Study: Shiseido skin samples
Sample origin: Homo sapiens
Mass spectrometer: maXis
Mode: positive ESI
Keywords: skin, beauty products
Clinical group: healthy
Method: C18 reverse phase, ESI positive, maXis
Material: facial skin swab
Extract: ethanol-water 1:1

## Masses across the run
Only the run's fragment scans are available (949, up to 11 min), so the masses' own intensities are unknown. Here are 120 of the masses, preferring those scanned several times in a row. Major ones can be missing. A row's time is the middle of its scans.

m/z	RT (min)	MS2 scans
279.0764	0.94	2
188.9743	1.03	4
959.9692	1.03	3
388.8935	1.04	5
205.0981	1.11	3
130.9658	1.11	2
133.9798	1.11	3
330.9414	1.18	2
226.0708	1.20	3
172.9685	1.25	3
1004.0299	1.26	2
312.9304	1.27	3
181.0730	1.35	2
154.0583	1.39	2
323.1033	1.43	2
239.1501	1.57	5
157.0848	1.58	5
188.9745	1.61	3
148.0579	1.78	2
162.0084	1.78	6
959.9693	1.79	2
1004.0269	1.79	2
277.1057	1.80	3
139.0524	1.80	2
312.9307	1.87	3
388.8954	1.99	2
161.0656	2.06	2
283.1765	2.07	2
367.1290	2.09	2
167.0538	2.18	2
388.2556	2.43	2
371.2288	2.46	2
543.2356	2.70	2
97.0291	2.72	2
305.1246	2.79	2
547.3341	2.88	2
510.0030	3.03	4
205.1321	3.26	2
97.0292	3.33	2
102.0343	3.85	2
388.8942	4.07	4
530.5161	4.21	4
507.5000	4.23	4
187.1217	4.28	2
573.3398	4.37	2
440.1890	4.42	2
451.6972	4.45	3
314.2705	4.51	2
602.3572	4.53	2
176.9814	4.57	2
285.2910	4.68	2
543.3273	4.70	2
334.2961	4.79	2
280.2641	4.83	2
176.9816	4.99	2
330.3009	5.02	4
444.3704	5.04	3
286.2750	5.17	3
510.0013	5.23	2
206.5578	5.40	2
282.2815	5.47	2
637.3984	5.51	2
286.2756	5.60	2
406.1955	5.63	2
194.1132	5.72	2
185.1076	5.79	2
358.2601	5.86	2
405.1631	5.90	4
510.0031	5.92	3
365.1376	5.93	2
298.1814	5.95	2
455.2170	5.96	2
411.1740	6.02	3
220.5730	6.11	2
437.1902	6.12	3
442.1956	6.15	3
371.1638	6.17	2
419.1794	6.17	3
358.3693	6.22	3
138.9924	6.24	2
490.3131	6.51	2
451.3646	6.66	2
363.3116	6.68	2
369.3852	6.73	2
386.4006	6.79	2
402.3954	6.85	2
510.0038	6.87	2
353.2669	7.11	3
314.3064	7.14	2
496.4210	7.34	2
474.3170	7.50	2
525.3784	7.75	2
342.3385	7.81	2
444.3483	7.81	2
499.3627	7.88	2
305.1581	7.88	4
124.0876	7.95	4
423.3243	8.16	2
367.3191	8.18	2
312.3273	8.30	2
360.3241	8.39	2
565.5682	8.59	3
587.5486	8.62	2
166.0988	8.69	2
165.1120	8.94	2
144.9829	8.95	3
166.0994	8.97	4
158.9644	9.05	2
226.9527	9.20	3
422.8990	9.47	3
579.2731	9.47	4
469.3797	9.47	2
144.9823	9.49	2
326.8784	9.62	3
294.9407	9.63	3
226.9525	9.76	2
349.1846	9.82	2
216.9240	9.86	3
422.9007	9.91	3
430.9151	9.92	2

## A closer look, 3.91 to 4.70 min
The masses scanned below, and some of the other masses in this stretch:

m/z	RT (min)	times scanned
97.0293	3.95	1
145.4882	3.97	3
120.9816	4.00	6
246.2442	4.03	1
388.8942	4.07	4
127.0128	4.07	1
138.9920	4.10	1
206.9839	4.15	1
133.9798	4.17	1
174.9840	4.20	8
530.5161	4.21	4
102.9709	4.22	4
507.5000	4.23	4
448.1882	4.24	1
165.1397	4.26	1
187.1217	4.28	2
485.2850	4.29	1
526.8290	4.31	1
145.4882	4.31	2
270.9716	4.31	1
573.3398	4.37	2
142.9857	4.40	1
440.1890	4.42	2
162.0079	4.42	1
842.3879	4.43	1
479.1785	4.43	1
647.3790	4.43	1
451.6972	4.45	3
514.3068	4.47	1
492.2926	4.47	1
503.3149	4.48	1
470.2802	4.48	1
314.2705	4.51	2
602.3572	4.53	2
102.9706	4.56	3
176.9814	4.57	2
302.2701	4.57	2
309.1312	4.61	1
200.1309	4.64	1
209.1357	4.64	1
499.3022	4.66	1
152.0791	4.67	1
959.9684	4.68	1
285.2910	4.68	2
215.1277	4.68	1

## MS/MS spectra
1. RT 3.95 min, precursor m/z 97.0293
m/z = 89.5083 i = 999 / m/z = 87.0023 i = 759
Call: Ion formula probably C5H5O2+. A better scan would help confirm this.

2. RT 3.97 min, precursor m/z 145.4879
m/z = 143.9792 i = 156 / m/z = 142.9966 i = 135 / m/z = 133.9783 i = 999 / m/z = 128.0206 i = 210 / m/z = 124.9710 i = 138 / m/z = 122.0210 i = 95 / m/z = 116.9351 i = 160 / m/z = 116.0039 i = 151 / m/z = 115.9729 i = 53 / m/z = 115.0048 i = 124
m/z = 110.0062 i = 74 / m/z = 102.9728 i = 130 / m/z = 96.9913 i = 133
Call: Reads as inorganic or metal-containing ion. A better scan would help confirm this.

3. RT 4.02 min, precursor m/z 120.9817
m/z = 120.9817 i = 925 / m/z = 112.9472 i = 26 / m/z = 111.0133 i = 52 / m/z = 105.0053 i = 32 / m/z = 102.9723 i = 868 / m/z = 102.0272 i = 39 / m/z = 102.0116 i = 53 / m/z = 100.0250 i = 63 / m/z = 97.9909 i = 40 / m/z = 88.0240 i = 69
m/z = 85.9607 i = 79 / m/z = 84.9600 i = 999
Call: Reads as inorganic or metal-containing ion. A better scan would help confirm this.

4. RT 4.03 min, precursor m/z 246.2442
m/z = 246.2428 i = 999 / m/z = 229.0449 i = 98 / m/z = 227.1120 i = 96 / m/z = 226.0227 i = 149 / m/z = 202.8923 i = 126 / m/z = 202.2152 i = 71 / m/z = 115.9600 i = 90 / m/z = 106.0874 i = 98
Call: Ion formula probably C14H32NO2+. A better scan would help confirm this.

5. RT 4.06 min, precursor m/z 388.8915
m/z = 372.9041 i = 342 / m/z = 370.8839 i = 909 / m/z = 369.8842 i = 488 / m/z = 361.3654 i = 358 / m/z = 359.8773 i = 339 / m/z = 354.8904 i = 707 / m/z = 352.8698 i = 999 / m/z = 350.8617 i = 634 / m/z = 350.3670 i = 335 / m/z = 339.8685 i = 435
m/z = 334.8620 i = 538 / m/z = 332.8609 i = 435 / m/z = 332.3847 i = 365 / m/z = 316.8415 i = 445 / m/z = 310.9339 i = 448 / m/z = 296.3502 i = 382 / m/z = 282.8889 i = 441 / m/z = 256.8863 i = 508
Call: Neutral losses: H2O to 370.8839, 2 H2O to 352.8698, 3 H2O to 334.8620.

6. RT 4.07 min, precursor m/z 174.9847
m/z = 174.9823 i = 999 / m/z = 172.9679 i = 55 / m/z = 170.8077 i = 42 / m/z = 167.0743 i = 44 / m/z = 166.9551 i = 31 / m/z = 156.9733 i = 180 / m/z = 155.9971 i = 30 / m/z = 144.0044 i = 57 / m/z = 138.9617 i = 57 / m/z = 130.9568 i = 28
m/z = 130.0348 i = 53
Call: Reads as inorganic or metal-containing ion. A better scan would help confirm this.

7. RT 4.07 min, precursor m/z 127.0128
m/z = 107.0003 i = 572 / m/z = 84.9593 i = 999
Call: Reads as inorganic or metal-containing ion. A better scan would help confirm this.

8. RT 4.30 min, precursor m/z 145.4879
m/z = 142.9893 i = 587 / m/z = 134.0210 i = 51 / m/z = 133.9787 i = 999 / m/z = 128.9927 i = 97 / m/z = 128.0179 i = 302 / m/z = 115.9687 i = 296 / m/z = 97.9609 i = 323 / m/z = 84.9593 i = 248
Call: Reads as inorganic or metal-containing ion. A better scan would help confirm this.

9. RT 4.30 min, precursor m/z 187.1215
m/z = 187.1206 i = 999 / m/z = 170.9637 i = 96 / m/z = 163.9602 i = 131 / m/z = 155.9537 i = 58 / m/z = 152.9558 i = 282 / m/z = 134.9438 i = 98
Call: Composition C10H16N2Na+; not identified further. Another ion of the same compound would help confirm this.

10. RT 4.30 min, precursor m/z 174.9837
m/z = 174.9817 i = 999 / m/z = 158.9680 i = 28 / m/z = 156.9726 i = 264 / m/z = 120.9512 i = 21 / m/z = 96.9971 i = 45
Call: Reads as inorganic or metal-containing ion. A better scan would help confirm this.

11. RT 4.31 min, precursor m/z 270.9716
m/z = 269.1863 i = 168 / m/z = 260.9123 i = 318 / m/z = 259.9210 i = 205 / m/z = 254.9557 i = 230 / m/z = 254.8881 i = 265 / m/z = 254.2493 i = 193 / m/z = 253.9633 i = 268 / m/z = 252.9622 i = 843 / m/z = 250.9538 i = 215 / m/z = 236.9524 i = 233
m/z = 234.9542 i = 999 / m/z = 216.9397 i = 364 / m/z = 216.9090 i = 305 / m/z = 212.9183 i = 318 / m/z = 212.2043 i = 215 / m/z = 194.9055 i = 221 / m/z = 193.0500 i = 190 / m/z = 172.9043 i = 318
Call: Neutral losses: H2O to 252.9622, 3 H2O to 216.9397.

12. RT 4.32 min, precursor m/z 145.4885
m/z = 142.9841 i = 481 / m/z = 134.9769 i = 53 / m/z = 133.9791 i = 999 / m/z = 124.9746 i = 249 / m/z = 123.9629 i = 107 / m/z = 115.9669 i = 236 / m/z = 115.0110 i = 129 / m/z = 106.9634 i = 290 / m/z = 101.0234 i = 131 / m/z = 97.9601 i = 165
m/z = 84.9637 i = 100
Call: Reads as inorganic or metal-containing ion.

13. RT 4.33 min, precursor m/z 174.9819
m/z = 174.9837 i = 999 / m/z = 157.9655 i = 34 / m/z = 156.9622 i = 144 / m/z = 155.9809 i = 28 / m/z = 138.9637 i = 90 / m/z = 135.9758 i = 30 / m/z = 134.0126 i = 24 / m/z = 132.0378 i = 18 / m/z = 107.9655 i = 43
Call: Reads as inorganic or metal-containing ion. A better scan would help confirm this.

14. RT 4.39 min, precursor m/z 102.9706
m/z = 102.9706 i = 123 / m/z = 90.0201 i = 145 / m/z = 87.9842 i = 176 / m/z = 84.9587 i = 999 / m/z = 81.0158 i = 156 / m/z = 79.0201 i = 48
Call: Reads as inorganic or metal-containing ion. A better scan would help confirm this.

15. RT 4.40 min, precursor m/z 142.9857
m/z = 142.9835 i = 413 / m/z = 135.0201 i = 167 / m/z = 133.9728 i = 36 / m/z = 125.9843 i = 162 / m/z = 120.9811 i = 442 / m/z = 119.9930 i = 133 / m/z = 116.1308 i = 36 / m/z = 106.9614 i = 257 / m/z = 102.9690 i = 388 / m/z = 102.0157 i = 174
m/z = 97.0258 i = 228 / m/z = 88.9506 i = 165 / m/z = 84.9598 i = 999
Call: Reads as inorganic or metal-containing ion.

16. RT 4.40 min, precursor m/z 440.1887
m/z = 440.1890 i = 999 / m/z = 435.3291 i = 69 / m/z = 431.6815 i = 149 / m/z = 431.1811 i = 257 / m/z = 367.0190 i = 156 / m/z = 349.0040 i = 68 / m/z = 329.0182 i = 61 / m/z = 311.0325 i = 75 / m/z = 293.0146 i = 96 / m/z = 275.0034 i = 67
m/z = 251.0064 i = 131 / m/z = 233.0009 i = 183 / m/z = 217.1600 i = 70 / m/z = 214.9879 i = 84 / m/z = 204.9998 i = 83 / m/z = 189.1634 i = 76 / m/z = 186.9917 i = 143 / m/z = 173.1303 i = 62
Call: Unknown.

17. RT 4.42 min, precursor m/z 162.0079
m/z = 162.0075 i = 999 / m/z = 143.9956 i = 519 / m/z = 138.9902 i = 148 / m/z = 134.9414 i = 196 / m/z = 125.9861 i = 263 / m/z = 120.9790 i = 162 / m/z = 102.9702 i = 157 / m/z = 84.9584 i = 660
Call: Reads as inorganic or metal-containing ion.

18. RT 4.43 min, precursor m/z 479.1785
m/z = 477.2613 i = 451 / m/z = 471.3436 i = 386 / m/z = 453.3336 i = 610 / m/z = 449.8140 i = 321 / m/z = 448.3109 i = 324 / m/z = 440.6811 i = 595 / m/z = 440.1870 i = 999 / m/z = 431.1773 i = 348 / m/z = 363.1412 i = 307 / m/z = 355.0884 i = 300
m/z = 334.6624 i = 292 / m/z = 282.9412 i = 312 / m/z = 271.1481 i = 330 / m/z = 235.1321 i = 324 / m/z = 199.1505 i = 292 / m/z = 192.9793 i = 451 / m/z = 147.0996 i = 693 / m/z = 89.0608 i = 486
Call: Neutral losses: CH4S to 431.1773.

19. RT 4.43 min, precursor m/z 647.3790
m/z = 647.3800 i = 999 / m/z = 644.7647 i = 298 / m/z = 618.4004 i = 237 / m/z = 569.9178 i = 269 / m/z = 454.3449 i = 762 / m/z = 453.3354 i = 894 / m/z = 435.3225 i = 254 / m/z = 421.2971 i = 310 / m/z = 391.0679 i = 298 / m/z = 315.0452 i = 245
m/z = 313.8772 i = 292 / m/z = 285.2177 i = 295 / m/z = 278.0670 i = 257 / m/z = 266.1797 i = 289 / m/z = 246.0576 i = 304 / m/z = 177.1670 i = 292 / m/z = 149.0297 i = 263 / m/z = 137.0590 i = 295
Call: Composition C36H55O10+; not identified further. A better scan would help confirm this.

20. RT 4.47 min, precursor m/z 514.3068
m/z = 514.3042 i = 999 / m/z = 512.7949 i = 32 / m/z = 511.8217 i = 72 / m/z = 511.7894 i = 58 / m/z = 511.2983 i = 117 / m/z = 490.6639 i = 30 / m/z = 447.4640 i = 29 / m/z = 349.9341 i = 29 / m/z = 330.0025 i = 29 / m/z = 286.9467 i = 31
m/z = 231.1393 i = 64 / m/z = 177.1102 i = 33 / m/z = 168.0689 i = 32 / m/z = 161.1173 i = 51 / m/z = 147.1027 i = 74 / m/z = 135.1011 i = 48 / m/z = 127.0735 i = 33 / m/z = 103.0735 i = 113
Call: No annotation.

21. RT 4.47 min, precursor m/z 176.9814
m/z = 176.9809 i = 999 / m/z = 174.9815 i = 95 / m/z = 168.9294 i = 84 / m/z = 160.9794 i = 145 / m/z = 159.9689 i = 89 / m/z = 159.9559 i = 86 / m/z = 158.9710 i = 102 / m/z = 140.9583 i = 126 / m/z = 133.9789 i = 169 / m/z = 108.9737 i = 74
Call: Reads as inorganic or metal-containing ion. A better scan would help confirm this.

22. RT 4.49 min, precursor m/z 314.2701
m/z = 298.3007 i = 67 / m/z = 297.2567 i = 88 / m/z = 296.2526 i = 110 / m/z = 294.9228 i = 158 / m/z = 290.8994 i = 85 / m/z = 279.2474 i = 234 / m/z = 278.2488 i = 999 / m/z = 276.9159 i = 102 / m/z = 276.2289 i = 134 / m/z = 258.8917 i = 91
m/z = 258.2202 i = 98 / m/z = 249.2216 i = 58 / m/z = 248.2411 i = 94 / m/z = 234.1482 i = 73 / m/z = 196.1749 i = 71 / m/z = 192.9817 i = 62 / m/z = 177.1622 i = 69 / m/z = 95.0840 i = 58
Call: Composition C18H36NO3+; not identified further.
Assigned peaks: 95.0840 C7H11+; 249.2216 C17H29O+; 278.2488 C18H32NO+

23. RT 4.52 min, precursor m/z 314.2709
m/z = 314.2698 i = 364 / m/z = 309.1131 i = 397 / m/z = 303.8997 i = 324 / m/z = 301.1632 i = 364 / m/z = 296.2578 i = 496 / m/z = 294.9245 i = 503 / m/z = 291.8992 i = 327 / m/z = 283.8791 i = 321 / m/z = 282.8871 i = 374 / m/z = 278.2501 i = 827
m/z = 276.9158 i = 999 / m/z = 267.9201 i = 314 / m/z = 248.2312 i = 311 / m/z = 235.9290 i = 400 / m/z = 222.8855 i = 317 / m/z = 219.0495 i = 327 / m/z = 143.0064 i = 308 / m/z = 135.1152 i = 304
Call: Ion formula probably C18H36NO3+. A better scan would help confirm this. Some main peaks are unassigned, so the spectrum may be mixed.

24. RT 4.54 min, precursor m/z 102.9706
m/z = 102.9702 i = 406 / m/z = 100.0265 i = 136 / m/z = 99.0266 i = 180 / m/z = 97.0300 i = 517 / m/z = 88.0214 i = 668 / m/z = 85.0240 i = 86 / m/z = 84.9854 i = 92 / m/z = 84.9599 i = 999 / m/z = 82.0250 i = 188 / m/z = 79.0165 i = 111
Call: Reads as inorganic or metal-containing ion. A better scan would help confirm this.

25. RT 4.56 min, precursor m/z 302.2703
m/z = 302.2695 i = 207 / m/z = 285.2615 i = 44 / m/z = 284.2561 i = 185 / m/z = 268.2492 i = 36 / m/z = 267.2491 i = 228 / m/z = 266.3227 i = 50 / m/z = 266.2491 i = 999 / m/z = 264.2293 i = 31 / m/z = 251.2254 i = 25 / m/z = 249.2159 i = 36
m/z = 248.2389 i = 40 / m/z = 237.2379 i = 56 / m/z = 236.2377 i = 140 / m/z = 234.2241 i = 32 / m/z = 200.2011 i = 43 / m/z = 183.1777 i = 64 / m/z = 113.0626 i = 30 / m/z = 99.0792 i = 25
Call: Tentatively the lipid SPB 17:1;O3 (C17H35NO3, [M+H]+).
Assigned peaks: 200.2011 C12H26NO+; 236.2377 C16H30N+; 266.2491 C17H32NO+; 284.2561 C17H34NO2+; 302.2695 precursor

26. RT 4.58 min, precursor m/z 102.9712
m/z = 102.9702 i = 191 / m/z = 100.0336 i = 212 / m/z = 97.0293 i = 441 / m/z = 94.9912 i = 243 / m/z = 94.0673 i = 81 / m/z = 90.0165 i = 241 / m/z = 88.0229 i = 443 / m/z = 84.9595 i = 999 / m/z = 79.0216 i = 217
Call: Reads as inorganic or metal-containing ion. A better scan would help confirm this.

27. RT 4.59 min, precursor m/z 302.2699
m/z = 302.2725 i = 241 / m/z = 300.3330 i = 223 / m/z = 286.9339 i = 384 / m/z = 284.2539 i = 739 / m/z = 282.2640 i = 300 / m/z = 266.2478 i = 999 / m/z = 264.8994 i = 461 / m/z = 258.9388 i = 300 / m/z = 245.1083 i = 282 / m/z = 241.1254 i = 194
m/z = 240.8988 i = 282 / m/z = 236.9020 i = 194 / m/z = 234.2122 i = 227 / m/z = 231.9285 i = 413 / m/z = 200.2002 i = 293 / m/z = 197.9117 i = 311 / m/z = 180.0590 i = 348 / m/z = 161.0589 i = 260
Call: Ion formula probably C17H36NO3+. Some main peaks are unassigned, so the spectrum may be mixed.

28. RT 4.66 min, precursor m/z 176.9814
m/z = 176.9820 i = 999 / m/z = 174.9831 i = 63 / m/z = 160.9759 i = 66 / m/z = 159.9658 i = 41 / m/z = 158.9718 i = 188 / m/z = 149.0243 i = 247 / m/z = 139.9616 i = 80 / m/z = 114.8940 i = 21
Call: Reads as inorganic or metal-containing ion. A better scan would help confirm this.

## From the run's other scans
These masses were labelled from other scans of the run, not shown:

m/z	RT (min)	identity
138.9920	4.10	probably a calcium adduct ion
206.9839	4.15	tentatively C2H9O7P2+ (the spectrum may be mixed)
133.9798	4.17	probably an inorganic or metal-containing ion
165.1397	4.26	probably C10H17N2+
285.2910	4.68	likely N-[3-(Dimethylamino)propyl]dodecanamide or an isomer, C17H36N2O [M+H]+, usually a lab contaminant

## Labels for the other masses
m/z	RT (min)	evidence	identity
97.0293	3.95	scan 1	tentatively C5H5O2+
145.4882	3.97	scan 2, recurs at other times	probably an inorganic or metal-containing ion (perhaps background, or a peak's tail)
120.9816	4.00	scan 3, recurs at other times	probably an inorganic or metal-containing ion (perhaps background, or a peak's tail)
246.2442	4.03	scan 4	tentatively C14H32NO2+
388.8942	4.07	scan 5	unknown
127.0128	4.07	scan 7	probably an inorganic or metal-containing ion
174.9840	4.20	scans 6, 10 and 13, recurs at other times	probably an inorganic or metal-containing ion (perhaps background, or a peak's tail)
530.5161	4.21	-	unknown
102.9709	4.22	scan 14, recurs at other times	probably an inorganic or metal-containing ion (perhaps background, or a peak's tail)
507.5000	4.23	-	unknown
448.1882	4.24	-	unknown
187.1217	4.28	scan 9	probably C10H16N2Na+
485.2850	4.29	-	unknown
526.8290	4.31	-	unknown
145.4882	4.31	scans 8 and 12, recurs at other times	probably an inorganic or metal-containing ion (perhaps background, or a peak's tail)
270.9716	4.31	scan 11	unknown
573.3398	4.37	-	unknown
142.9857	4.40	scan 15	probably an inorganic or metal-containing ion
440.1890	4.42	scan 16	unknown
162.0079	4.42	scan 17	probably an inorganic or metal-containing ion
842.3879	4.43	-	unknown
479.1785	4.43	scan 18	unknown
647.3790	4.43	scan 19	probably C36H55O10+
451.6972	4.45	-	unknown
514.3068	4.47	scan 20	unknown
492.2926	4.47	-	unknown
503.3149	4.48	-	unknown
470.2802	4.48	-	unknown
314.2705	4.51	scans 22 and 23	C18H36NO3+
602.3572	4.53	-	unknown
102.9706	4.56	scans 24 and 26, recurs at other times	probably an inorganic or metal-containing ion (perhaps background, or a peak's tail)
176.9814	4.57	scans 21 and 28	probably an inorganic or metal-containing ion
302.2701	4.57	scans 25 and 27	tentatively SPB 17:1;O3, C17H35NO3 [M+H]+
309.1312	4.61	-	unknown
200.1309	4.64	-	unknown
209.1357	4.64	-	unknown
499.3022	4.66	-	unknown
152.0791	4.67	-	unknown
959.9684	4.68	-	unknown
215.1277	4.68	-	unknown